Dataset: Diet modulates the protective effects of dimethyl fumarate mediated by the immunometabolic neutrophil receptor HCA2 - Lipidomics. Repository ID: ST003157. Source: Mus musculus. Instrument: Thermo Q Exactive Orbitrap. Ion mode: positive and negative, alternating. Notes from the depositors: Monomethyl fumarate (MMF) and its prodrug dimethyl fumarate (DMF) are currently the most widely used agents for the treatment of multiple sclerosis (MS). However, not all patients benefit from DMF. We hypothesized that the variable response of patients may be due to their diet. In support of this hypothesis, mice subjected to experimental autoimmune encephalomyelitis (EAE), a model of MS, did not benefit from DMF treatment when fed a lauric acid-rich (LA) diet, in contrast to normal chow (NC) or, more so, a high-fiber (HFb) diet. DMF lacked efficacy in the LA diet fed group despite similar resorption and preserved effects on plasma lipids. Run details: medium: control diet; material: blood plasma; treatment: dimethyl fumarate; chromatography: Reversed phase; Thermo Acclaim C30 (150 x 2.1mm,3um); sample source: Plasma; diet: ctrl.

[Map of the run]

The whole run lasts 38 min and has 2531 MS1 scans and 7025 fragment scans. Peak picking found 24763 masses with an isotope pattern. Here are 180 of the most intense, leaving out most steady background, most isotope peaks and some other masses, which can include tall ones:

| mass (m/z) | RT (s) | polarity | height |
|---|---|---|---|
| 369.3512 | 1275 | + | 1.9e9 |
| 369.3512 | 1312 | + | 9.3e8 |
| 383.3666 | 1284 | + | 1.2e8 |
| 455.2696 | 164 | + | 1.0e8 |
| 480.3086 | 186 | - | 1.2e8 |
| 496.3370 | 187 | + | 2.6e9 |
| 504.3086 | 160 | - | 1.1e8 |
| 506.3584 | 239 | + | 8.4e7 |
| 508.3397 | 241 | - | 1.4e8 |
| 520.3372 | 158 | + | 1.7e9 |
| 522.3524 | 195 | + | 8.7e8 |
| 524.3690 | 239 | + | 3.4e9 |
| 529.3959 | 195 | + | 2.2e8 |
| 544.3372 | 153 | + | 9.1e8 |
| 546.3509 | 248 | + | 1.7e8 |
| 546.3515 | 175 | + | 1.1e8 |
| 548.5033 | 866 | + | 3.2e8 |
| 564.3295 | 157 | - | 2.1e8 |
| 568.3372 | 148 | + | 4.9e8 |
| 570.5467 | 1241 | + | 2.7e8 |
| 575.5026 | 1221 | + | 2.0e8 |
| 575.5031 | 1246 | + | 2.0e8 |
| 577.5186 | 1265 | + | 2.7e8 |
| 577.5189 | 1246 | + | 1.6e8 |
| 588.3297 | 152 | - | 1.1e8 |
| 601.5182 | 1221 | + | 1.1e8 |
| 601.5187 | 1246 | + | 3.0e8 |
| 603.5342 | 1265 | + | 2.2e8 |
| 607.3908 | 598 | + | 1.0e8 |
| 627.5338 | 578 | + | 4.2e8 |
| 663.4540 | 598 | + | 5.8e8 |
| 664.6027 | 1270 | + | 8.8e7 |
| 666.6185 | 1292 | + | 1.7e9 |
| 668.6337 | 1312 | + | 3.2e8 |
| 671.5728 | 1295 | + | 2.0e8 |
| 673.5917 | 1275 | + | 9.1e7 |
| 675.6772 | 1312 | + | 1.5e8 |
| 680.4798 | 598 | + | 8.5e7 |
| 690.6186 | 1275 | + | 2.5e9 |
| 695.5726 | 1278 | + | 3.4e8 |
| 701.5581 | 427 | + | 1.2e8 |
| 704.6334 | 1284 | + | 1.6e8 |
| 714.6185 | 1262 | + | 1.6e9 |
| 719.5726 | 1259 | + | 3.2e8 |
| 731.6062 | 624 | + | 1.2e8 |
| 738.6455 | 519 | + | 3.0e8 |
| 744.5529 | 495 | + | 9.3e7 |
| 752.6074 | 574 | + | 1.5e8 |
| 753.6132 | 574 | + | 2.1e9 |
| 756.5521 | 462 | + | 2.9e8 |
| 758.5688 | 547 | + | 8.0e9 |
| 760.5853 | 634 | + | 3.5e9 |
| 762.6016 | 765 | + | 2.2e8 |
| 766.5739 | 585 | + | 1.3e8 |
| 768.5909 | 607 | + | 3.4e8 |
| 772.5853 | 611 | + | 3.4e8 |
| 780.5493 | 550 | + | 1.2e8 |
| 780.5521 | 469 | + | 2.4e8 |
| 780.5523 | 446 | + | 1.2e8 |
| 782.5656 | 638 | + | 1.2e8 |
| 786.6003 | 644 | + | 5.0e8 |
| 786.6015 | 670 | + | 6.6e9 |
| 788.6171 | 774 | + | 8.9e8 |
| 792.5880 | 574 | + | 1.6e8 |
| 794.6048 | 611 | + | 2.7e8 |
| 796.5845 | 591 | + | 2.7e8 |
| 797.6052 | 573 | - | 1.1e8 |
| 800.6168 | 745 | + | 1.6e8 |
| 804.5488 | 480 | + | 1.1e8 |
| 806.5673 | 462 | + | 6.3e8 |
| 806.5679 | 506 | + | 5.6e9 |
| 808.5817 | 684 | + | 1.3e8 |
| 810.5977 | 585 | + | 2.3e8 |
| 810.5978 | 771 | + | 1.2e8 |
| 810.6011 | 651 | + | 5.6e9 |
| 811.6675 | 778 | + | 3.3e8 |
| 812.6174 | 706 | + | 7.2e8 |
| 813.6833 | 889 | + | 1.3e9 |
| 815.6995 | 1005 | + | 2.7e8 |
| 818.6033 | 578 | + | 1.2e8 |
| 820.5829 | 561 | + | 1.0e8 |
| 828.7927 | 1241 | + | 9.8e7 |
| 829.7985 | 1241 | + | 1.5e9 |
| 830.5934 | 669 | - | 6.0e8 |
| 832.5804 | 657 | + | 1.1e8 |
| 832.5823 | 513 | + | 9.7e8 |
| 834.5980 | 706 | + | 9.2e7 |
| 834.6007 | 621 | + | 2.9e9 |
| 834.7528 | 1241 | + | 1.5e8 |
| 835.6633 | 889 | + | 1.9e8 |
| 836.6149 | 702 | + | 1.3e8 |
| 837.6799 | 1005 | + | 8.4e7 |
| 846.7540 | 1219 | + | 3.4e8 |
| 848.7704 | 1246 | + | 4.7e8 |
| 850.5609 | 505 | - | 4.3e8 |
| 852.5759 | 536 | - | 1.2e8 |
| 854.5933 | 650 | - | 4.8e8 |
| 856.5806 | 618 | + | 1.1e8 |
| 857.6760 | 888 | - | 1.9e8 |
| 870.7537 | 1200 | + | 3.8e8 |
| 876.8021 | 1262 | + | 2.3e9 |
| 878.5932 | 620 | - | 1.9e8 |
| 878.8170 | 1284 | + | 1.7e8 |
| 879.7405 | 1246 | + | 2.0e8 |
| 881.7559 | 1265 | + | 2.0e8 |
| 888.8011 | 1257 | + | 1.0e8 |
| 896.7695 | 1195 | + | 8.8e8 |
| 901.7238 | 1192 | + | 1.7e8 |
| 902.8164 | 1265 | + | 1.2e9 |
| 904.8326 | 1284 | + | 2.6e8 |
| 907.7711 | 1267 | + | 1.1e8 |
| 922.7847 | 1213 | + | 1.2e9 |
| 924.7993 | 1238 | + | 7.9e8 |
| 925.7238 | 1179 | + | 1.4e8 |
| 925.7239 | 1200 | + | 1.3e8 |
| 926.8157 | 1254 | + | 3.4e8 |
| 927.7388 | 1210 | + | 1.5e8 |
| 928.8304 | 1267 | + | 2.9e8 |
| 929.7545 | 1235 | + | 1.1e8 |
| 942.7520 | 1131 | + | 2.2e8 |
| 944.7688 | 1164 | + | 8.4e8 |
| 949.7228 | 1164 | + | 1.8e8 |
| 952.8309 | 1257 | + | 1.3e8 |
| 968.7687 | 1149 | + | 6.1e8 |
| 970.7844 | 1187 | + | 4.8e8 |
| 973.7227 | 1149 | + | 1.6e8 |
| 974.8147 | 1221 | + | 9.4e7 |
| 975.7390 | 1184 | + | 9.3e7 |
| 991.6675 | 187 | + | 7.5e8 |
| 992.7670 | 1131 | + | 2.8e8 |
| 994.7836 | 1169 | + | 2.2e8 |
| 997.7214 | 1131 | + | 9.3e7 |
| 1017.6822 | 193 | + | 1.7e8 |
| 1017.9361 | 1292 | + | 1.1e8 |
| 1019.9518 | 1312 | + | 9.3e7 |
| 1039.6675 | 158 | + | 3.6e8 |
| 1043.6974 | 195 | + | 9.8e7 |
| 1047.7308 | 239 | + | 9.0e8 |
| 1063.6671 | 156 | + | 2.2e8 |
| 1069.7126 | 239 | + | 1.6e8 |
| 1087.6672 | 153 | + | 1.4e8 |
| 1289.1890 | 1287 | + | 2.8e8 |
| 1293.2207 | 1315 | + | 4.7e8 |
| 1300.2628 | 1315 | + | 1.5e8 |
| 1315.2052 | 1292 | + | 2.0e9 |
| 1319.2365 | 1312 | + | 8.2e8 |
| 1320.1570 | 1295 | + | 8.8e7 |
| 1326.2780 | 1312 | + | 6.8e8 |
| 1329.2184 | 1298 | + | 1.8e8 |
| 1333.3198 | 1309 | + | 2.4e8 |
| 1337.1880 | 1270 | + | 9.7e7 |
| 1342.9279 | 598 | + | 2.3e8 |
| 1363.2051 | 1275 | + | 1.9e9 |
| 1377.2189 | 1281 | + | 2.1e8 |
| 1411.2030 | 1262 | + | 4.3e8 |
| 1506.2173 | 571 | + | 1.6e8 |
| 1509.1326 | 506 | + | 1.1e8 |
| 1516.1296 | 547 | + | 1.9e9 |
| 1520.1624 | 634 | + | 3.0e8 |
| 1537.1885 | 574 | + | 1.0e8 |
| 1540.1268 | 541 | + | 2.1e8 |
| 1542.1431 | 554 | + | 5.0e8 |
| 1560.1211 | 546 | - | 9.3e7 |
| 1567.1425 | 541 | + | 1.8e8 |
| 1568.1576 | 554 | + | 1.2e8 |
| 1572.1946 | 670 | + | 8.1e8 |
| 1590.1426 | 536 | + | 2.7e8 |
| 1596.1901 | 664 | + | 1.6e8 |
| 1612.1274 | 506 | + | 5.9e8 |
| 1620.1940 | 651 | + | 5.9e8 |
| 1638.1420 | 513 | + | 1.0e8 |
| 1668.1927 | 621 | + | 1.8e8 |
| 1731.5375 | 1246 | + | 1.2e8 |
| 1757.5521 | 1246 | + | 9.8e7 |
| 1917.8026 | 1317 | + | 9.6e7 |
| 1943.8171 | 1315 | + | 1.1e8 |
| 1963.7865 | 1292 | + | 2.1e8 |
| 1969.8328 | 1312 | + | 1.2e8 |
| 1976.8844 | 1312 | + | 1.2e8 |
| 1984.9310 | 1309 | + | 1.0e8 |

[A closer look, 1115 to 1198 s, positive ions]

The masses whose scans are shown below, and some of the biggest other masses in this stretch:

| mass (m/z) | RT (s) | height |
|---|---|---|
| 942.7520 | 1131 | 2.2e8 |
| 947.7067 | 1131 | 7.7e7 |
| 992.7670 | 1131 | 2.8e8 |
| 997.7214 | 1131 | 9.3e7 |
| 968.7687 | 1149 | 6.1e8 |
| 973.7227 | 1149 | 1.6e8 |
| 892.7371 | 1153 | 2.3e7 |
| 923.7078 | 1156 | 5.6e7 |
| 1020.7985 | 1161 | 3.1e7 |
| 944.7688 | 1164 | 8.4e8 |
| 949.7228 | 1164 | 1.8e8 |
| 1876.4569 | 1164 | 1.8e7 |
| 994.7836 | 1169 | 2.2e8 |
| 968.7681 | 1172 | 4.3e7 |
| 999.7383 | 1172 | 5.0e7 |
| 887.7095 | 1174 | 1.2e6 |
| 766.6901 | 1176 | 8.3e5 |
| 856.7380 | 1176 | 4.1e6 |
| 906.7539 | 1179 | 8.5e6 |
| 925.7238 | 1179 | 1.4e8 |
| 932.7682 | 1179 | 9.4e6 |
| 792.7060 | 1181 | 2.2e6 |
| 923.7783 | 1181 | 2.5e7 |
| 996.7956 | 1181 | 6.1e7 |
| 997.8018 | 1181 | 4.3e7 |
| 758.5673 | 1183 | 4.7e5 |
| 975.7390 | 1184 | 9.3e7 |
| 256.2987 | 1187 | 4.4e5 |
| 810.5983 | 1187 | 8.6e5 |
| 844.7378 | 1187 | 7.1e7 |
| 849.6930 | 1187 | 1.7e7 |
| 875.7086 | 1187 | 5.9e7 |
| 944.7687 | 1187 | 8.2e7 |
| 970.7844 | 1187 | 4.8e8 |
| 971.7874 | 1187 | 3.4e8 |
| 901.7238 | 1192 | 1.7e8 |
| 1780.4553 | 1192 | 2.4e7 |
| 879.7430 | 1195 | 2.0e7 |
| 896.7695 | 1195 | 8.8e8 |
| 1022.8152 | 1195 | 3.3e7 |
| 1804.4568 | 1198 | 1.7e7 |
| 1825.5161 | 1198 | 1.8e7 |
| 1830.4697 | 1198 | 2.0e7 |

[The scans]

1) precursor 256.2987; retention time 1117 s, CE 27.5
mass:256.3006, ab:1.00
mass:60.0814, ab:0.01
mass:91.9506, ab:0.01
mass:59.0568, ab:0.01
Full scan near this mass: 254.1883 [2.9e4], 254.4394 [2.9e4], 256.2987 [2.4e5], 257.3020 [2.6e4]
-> Composition C17H38N+; not identified further.

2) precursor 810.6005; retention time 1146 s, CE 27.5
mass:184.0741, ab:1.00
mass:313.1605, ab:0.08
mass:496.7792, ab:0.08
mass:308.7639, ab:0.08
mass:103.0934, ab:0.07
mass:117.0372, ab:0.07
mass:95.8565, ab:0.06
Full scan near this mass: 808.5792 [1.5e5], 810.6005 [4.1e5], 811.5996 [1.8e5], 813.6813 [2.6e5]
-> Level 3: PC 38:4 | C46H84NO8P | [M+H]+. Only the total of carbons and double bonds is known.
Assigned peaks:
- 184.0741: C5H15NO4P+
- 313.1605: C23H21O+

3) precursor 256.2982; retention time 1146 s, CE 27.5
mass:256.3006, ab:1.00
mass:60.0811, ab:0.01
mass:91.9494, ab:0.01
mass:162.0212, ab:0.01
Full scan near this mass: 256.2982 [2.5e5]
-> Ion formula probably C17H38N+.

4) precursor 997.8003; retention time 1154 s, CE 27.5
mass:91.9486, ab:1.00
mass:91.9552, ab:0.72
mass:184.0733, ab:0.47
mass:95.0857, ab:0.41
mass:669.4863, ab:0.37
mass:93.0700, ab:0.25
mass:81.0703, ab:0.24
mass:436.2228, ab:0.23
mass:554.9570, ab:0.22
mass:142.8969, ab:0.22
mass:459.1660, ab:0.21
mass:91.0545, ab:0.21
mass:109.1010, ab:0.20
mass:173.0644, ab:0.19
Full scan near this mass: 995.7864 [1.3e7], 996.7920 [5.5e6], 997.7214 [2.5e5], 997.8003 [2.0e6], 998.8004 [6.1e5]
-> Fragments with one fitting formula: 109.1010 C8H13+, 95.0857 C7H11+, 93.0700 C7H9+, 91.0545 C7H7+, 81.0703 C6H9+. Commonly read as 91.0545 (benzyl or tropylium), though other structures fit.

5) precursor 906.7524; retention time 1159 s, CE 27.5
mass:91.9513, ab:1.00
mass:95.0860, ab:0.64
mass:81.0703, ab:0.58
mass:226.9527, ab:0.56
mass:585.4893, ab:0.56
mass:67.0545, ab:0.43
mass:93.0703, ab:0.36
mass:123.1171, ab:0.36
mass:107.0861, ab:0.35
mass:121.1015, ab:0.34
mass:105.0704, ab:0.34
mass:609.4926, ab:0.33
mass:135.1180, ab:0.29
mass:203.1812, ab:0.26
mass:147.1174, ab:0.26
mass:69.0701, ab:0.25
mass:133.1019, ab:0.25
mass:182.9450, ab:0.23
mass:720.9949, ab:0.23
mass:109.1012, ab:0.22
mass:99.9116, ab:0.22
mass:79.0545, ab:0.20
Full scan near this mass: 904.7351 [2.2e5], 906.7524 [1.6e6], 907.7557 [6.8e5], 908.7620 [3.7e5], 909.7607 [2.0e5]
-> Ion formula probably C58H100NO6+.
Assigned peaks:
- 67.0545: C5H7+
- 69.0701: C5H9+
- 79.0545: C6H7+
- 81.0703: C6H9+
- 93.0703: C7H9+
- 95.0860: C7H11+
- 105.0704: C8H9+
- 107.0861: C8H11+
- 109.1012: C8H13+
- 121.1015: C9H13+
- 123.1171: C9H15+
- 133.1019: C10H13+
- 135.1180: C10H15+
- 147.1174: C11H15+
- 203.1812: C15H23+
- 585.4893: C38H65O4+
- 609.4926: C40H65O4+

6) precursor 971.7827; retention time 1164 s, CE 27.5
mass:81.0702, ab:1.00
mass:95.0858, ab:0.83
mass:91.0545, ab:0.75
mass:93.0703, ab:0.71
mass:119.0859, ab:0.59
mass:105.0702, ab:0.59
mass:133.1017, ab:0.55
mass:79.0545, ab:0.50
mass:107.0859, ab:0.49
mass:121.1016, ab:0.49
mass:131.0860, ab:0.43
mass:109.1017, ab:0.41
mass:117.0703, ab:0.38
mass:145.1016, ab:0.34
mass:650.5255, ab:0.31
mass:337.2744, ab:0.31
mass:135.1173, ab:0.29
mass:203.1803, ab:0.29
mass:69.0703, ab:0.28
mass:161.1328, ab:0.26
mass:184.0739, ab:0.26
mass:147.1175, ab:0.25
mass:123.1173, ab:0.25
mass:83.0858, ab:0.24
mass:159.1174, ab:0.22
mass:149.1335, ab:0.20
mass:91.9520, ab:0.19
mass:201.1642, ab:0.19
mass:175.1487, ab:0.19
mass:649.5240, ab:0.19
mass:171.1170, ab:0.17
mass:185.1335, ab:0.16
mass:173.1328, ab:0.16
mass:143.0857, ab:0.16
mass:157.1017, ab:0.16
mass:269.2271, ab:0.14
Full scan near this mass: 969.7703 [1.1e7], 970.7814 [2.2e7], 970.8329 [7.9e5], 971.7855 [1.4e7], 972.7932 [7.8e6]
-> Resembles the [M+NH4]+ spectrum of TG 58:11 (m/z 942.7545); the precursor differs by +CH3N. (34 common, 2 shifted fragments) Likely C62H99NO6, observed as [M+NH4]+. Treat the relationship as a lead only.
Assigned peaks:
- 91.0545: C7H7+
- 93.0703: C7H9+
- 95.0858: C7H11+
- 105.0702: C8H9+
- 107.0859: C8H11+
- 109.1017: C8H13+
- 117.0703: C9H9+
- 119.0859: C9H11+
- 121.1016: C9H13+
- 123.1173: C9H15+
- 131.0860: C10H11+
- 133.1017: C10H13+
- 135.1173: C10H15+
- 143.0857: C11H11+
- 145.1016: C11H13+
- 147.1175: C11H15+
- 149.1335: C11H17+
- 157.1017: C12H13+
- 159.1174: C12H15+
- 161.1328: C12H17+
- 171.1170: C13H15+
- 173.1328: C13H17+
- 175.1487: C13H19+
- 185.1335: C14H17+
- 201.1642: C15H21+
- 203.1803: C15H23+
- 269.2271: C20H29+
- 337.2744: C21H37O3+

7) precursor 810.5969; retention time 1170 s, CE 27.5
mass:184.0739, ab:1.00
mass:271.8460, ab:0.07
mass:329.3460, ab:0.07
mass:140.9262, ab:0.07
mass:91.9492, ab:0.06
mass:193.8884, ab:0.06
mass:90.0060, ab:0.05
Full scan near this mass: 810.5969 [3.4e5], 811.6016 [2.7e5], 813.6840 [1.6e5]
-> Lipid: PC 38:4 (C46H84NO8P, [M+H]+).
Assigned peaks:
- 184.0739: C5H15NO4P+

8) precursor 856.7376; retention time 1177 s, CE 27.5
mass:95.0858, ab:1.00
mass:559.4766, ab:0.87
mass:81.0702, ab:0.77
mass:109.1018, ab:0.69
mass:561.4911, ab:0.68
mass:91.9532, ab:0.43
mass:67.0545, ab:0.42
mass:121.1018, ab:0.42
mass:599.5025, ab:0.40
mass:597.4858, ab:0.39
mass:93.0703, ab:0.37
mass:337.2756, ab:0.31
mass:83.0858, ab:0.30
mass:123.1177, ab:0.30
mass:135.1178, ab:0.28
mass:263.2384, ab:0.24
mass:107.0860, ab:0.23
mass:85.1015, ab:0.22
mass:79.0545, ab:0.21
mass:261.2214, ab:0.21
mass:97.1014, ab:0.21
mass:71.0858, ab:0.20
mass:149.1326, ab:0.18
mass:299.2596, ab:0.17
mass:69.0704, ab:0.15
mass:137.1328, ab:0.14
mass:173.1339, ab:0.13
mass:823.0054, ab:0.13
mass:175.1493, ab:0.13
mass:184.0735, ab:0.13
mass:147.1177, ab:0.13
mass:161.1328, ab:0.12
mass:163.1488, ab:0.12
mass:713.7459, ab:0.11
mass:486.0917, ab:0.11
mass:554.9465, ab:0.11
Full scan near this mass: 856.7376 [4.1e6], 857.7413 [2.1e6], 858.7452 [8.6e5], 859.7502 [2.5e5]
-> triacylglycerol; TG 51:5; C54H94O6; [M+NH4]+.
Assigned peaks:
- 67.0545: C5H7+
- 69.0704: C5H9+
- 71.0858: C5H11+
- 79.0545: C6H7+
- 81.0702: C6H9+
- 83.0858: C6H11+
- 85.1015: C6H13+
- 93.0703: C7H9+
- 95.0858: C7H11+
- 97.1014: C7H13+
- 107.0860: C8H11+
- 109.1018: C8H13+
- 121.1018: C9H13+
- 123.1177: C9H15+
- 135.1178: C10H15+
- 137.1328: C10H17+
- 147.1177: C11H15+
- 149.1326: C11H17+
- 161.1328: C12H17+
- 163.1488: C12H19+
- 173.1339: C13H17+
- 175.1493: C13H19+
- 261.2214: C18H29O+
- 263.2384: C18H31O+
- 299.2596: C18H35O3+
- 337.2756: C21H37O3+
- 559.4766: C36H63O4+
- 561.4911: C36H65O4+
- 597.4858: C39H65O4+
- 599.5025: C39H67O4+

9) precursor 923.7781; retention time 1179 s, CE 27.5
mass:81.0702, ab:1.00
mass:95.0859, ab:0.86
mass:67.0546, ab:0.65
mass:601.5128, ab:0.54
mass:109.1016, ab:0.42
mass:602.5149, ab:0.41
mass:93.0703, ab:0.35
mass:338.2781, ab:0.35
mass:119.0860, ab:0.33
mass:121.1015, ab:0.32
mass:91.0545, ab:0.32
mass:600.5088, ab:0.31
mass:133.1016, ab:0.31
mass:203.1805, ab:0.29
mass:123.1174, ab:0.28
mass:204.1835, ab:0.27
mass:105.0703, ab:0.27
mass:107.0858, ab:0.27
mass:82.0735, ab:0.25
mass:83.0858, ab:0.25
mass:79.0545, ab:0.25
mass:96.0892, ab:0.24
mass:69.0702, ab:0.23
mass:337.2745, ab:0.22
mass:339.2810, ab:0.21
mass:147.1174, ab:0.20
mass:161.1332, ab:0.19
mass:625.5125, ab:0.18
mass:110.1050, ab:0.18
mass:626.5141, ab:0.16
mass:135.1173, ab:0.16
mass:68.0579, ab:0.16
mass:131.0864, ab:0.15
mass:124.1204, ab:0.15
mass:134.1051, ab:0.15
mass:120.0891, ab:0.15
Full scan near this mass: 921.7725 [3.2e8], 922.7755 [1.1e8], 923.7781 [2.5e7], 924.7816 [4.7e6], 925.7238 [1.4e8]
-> Composition C58H103N2O6+; not identified further. This ion alone may not settle the call.
Assigned peaks:
- 67.0546: C5H7+
- 69.0702: C5H9+
- 79.0545: C6H7+
- 81.0702: C6H9+
- 83.0858: C6H11+
- 91.0545: C7H7+
- 93.0703: C7H9+
- 95.0859: C7H11+
- 105.0703: C8H9+
- 107.0858: C8H11+
- 109.1016: C8H13+
- 119.0860: C9H11+
- 121.1015: C9H13+
- 123.1174: C9H15+
- 131.0864: C10H11+
- 133.1016: C10H13+
- 135.1173: C10H15+
- 147.1174: C11H15+
- 161.1332: C12H17+
- 203.1805: C15H23+
- 337.2745: C21H37O3+
- 339.2810: C23H35N2+
- 601.5128: C34H69N2O6+
- 602.5149: C38H68NO4+
- 625.5125: C40H67NO4+•
- 626.5141: C40H68NO4+

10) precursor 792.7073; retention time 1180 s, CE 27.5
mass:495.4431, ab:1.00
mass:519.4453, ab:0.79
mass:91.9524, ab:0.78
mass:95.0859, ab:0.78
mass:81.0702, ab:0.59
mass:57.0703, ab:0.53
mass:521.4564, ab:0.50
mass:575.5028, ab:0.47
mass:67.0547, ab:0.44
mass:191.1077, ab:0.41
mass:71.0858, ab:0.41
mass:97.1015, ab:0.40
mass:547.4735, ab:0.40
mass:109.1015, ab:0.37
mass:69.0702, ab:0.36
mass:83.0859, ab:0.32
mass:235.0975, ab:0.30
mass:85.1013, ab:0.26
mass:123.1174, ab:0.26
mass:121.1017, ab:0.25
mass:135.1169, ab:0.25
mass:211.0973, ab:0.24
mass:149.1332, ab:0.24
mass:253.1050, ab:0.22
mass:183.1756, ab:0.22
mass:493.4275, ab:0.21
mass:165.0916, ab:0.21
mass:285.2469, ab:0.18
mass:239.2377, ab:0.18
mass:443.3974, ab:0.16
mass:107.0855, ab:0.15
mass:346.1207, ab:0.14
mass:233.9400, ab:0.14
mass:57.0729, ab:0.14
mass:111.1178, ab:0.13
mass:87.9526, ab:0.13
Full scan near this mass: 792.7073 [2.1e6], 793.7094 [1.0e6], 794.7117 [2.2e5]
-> Level 3: TG 46:2 | C49H90O6 | [M+NH4]+.
Assigned peaks:
- 57.0703: C4H9+
- 67.0547: C5H7+
- 69.0702: C5H9+
- 71.0858: C5H11+
- 81.0702: C6H9+
- 83.0859: C6H11+
- 85.1013: C6H13+
- 95.0859: C7H11+
- 97.1015: C7H13+
- 107.0855: C8H11+
- 109.1015: C8H13+
- 111.1178: C8H15+
- 121.1017: C9H13+
- 123.1174: C9H15+
- 135.1169: C10H15+
- 149.1332: C11H17+
- 165.0916: C10H13O2+
- 183.1756: C12H23O+
- 191.1077: C12H15O2+
- 211.0973: C11H15O4+
- 235.0975: C13H15O4+
- 239.2377: C16H31O+
- 285.2469: C20H31N+•
- 493.4275: C31H57O4+
- 495.4431: C31H59O4+
- 519.4453: C33H59O4+
- 521.4564: C33H61O4+
- 547.4735: C35H63O4+
- 575.5028: C37H67O4+

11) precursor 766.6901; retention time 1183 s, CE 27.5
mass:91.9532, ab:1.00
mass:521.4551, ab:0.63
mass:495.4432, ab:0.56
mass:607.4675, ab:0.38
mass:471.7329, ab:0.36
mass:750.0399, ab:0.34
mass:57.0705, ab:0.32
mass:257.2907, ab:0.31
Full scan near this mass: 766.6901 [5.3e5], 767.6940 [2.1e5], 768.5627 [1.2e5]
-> triacylglycerol; TG 44:1; C47H88O6; [M+NH4]+.
Assigned peaks:
- 57.0705: C4H9+
- 495.4432: C31H59O4+
- 521.4551: C33H61O4+

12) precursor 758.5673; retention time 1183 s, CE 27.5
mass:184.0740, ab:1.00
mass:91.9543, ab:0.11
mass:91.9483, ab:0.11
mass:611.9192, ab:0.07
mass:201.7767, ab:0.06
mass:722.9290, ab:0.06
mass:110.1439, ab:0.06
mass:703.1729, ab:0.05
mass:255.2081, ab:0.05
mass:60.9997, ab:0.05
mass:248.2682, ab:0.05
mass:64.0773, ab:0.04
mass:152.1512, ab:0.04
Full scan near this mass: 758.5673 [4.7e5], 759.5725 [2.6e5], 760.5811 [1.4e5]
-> Fragments are those of a phosphatidylcholine. Mass fits PC 34:2, C42H80NO8P, as [M+H]+.
Assigned peaks:
- 184.0740: C5H15NO4P+

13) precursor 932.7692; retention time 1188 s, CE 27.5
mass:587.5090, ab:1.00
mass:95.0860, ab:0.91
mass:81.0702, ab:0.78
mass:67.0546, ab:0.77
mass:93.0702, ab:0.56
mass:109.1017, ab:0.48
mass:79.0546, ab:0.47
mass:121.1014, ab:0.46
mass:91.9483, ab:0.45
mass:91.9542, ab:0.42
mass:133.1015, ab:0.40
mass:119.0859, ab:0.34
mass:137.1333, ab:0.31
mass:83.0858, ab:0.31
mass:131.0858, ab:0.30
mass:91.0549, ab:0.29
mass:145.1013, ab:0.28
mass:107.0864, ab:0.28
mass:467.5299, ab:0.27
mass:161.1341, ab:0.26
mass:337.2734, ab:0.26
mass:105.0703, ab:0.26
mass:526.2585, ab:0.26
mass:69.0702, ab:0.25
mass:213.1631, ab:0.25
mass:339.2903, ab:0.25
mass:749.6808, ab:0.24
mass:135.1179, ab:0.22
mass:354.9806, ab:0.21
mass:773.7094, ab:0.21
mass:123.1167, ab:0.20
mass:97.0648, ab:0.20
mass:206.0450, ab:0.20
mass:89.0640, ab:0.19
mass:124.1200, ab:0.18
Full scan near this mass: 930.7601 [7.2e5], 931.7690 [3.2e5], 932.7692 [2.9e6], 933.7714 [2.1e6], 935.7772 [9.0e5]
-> Composition C60H102NO6+; not identified further.
Assigned peaks:
- 67.0546: C5H7+
- 69.0702: C5H9+
- 79.0546: C6H7+
- 81.0702: C6H9+
- 83.0858: C6H11+
- 91.0549: C7H7+
- 93.0702: C7H9+
- 95.0860: C7H11+
- 97.0648: C6H9O+
- 105.0703: C8H9+
- 107.0864: C8H11+
- 109.1017: C8H13+
- 119.0859: C9H11+
- 121.1014: C9H13+
- 123.1167: C9H15+
- 131.0858: C10H11+
- 133.1015: C10H13+
- 135.1179: C10H15+
- 137.1333: C10H17+
- 145.1013: C11H13+
- 161.1341: C12H17+
- 206.0450: C10H8NO4+
- 213.1631: C16H21+
- 337.2734: C21H37O3+
- 339.2903: C21H39O3+
- 749.6808: C51H89O3+
- 773.7094: C50H93O5+

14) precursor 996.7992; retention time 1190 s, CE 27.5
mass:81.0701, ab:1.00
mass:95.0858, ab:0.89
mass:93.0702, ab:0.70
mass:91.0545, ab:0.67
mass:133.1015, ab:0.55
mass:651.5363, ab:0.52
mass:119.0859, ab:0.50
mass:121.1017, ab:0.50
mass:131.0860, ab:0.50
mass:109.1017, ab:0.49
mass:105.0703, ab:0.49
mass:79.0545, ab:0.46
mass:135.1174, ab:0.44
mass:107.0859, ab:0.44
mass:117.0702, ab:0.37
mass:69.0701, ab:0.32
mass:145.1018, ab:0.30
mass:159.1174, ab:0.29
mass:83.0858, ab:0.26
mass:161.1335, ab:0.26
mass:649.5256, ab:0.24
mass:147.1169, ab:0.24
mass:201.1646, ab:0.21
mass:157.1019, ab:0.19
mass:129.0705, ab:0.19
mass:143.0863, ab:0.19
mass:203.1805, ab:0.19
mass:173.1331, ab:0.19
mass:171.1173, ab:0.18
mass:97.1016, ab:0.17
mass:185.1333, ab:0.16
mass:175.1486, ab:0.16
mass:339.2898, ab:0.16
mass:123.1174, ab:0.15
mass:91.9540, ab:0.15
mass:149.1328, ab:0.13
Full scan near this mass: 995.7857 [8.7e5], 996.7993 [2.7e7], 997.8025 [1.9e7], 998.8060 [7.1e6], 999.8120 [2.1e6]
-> Composition C65H106NO6+; not identified further.
Assigned peaks:
- 69.0701: C5H9+
- 79.0545: C6H7+
- 81.0701: C6H9+
- 83.0858: C6H11+
- 91.0545: C7H7+
- 93.0702: C7H9+
- 95.0858: C7H11+
- 97.1016: C7H13+
- 105.0703: C8H9+
- 107.0859: C8H11+
- 109.1017: C8H13+
- 117.0702: C9H9+
- 119.0859: C9H11+
- 121.1017: C9H13+
- 123.1174: C9H15+
- 129.0705: C10H9+
- 131.0860: C10H11+
- 133.1015: C10H13+
- 135.1174: C10H15+
- 143.0863: C11H11+
- 145.1018: C11H13+
- 147.1169: C11H15+
- 149.1328: C11H17+
- 157.1019: C12H13+
- 159.1174: C12H15+
- 161.1335: C12H17+
- 171.1173: C13H15+
- 173.1331: C13H17+
- 175.1486: C13H19+
- 185.1333: C14H17+
- 201.1646: C15H21+
- 203.1805: C15H23+
- 339.2898: C21H39O3+
- 651.5363: C43H71O4+

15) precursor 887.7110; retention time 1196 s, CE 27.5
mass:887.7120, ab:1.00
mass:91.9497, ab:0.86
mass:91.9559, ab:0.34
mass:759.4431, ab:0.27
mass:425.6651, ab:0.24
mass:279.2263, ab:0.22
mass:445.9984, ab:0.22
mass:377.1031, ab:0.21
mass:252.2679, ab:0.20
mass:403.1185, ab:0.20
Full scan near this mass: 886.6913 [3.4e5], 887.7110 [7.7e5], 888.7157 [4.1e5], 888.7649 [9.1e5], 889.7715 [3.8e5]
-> Ion formula probably C56H96NaO6+. This ion alone may not settle the call. Some main peaks are unassigned, so the spectrum may be mixed.

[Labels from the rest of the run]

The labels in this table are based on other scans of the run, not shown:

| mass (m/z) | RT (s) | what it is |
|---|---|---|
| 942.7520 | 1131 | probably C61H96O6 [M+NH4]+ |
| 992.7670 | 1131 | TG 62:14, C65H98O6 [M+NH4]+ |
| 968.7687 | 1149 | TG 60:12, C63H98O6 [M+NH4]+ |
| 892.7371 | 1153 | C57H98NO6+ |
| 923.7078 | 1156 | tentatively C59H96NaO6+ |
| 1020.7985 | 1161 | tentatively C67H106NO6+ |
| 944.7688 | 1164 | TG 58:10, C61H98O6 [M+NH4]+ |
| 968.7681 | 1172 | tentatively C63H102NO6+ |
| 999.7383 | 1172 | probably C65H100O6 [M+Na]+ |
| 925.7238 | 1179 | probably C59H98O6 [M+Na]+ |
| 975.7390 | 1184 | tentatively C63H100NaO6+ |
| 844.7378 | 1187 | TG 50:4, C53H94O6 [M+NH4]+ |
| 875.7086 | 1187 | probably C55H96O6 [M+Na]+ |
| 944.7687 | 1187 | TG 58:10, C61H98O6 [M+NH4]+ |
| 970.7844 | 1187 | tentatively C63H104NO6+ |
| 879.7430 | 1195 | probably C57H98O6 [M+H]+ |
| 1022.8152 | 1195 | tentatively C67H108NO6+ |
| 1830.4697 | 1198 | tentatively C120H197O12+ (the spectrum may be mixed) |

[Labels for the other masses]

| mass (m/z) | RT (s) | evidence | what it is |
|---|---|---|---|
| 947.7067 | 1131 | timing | probably [M+Na]+ of the molecule that gives 942.7520 (C61H96O6) |
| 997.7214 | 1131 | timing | probably [M+Na]+ of the molecule that gives 992.7670 (TG 62:14) |
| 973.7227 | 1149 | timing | probably [M+Na]+ of the molecule that gives 968.7687 (TG 60:12) |
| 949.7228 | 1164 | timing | probably [M+Na]+ of the molecule that gives 944.7688 (TG 58:10) |
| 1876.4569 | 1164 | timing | probably [2M+Na]+ of the molecule that gives 944.7688 (TG 58:10) |
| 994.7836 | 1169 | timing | probably [M+NH4]+ of the molecule that gives 999.7383 (C65H100O6) |
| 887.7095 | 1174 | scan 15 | tentatively C56H96NaO6+ (the spectrum may be mixed) |
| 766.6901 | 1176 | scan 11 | TG 44:1, C47H88O6 [M+NH4]+ |
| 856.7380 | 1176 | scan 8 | TG 51:5, C54H94O6 [M+NH4]+ |
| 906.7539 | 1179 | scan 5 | tentatively C58H100NO6+ |
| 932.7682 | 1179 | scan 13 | C60H102NO6+ |
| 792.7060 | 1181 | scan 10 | TG 46:2, C49H90O6 [M+NH4]+ |
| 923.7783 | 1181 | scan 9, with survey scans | probably an isotope peak of 920.7693, and not the ion that its scan alone suggests |
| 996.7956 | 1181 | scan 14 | C65H106NO6+ |
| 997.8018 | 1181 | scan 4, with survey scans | probably an isotope peak of 996.7956 |
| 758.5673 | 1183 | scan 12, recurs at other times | PC 34:2, C42H80NO8P [M+H]+ (perhaps background, or a peak's tail) |
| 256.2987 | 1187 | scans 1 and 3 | probably C17H38N+ |
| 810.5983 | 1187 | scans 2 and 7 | PC 38:4, C46H84NO8P [M+H]+ |
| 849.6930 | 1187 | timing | probably [M+Na]+ of the molecule that gives 844.7378 (TG 50:4) |
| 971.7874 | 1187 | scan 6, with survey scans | probably an isotope peak of 970.7844, and not the ion that its scan alone suggests |
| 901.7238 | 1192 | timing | probably [M+Na]+ of the molecule that gives 879.7430 (C57H98O6) |
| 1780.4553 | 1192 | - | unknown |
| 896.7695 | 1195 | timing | probably [M+NH4]+ of the molecule that gives 879.7430 (C57H98O6) |
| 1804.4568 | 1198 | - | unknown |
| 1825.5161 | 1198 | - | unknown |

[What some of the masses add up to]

- At 1131 s, 2 masses probably come from one molecule, TG 62:14 (C65H98O6): 992.7670 [M+NH4]+ and 997.7214 [M+Na]+.
- At 1131 s, 2 masses probably come from one molecule, C61H96O6: 942.7520 [M+NH4]+ and 947.7067 [M+Na]+.
- At 1149 s, 2 masses probably come from one molecule, TG 60:12 (C63H98O6): 968.7687 [M+NH4]+ and 973.7227 [M+Na]+.
- At 1164 s, 3 masses probably come from one molecule, TG 58:10 (C61H98O6): 944.7688 [M+NH4]+, 949.7228 [M+Na]+ and 1876.4569 [2M+Na]+.
- At 1172 s, 2 masses probably come from one molecule, C65H100O6: 999.7383 [M+Na]+ and 994.7836 [M+NH4]+.
- At 1187 s, 2 masses probably come from one molecule, TG 50:4 (C53H94O6): 844.7378 [M+NH4]+ and 849.6930 [M+Na]+.
- At 1195 s, 3 masses probably come from one molecule, C57H98O6: 879.7430 [M+H]+, 901.7238 [M+Na]+ and 896.7695 [M+NH4]+.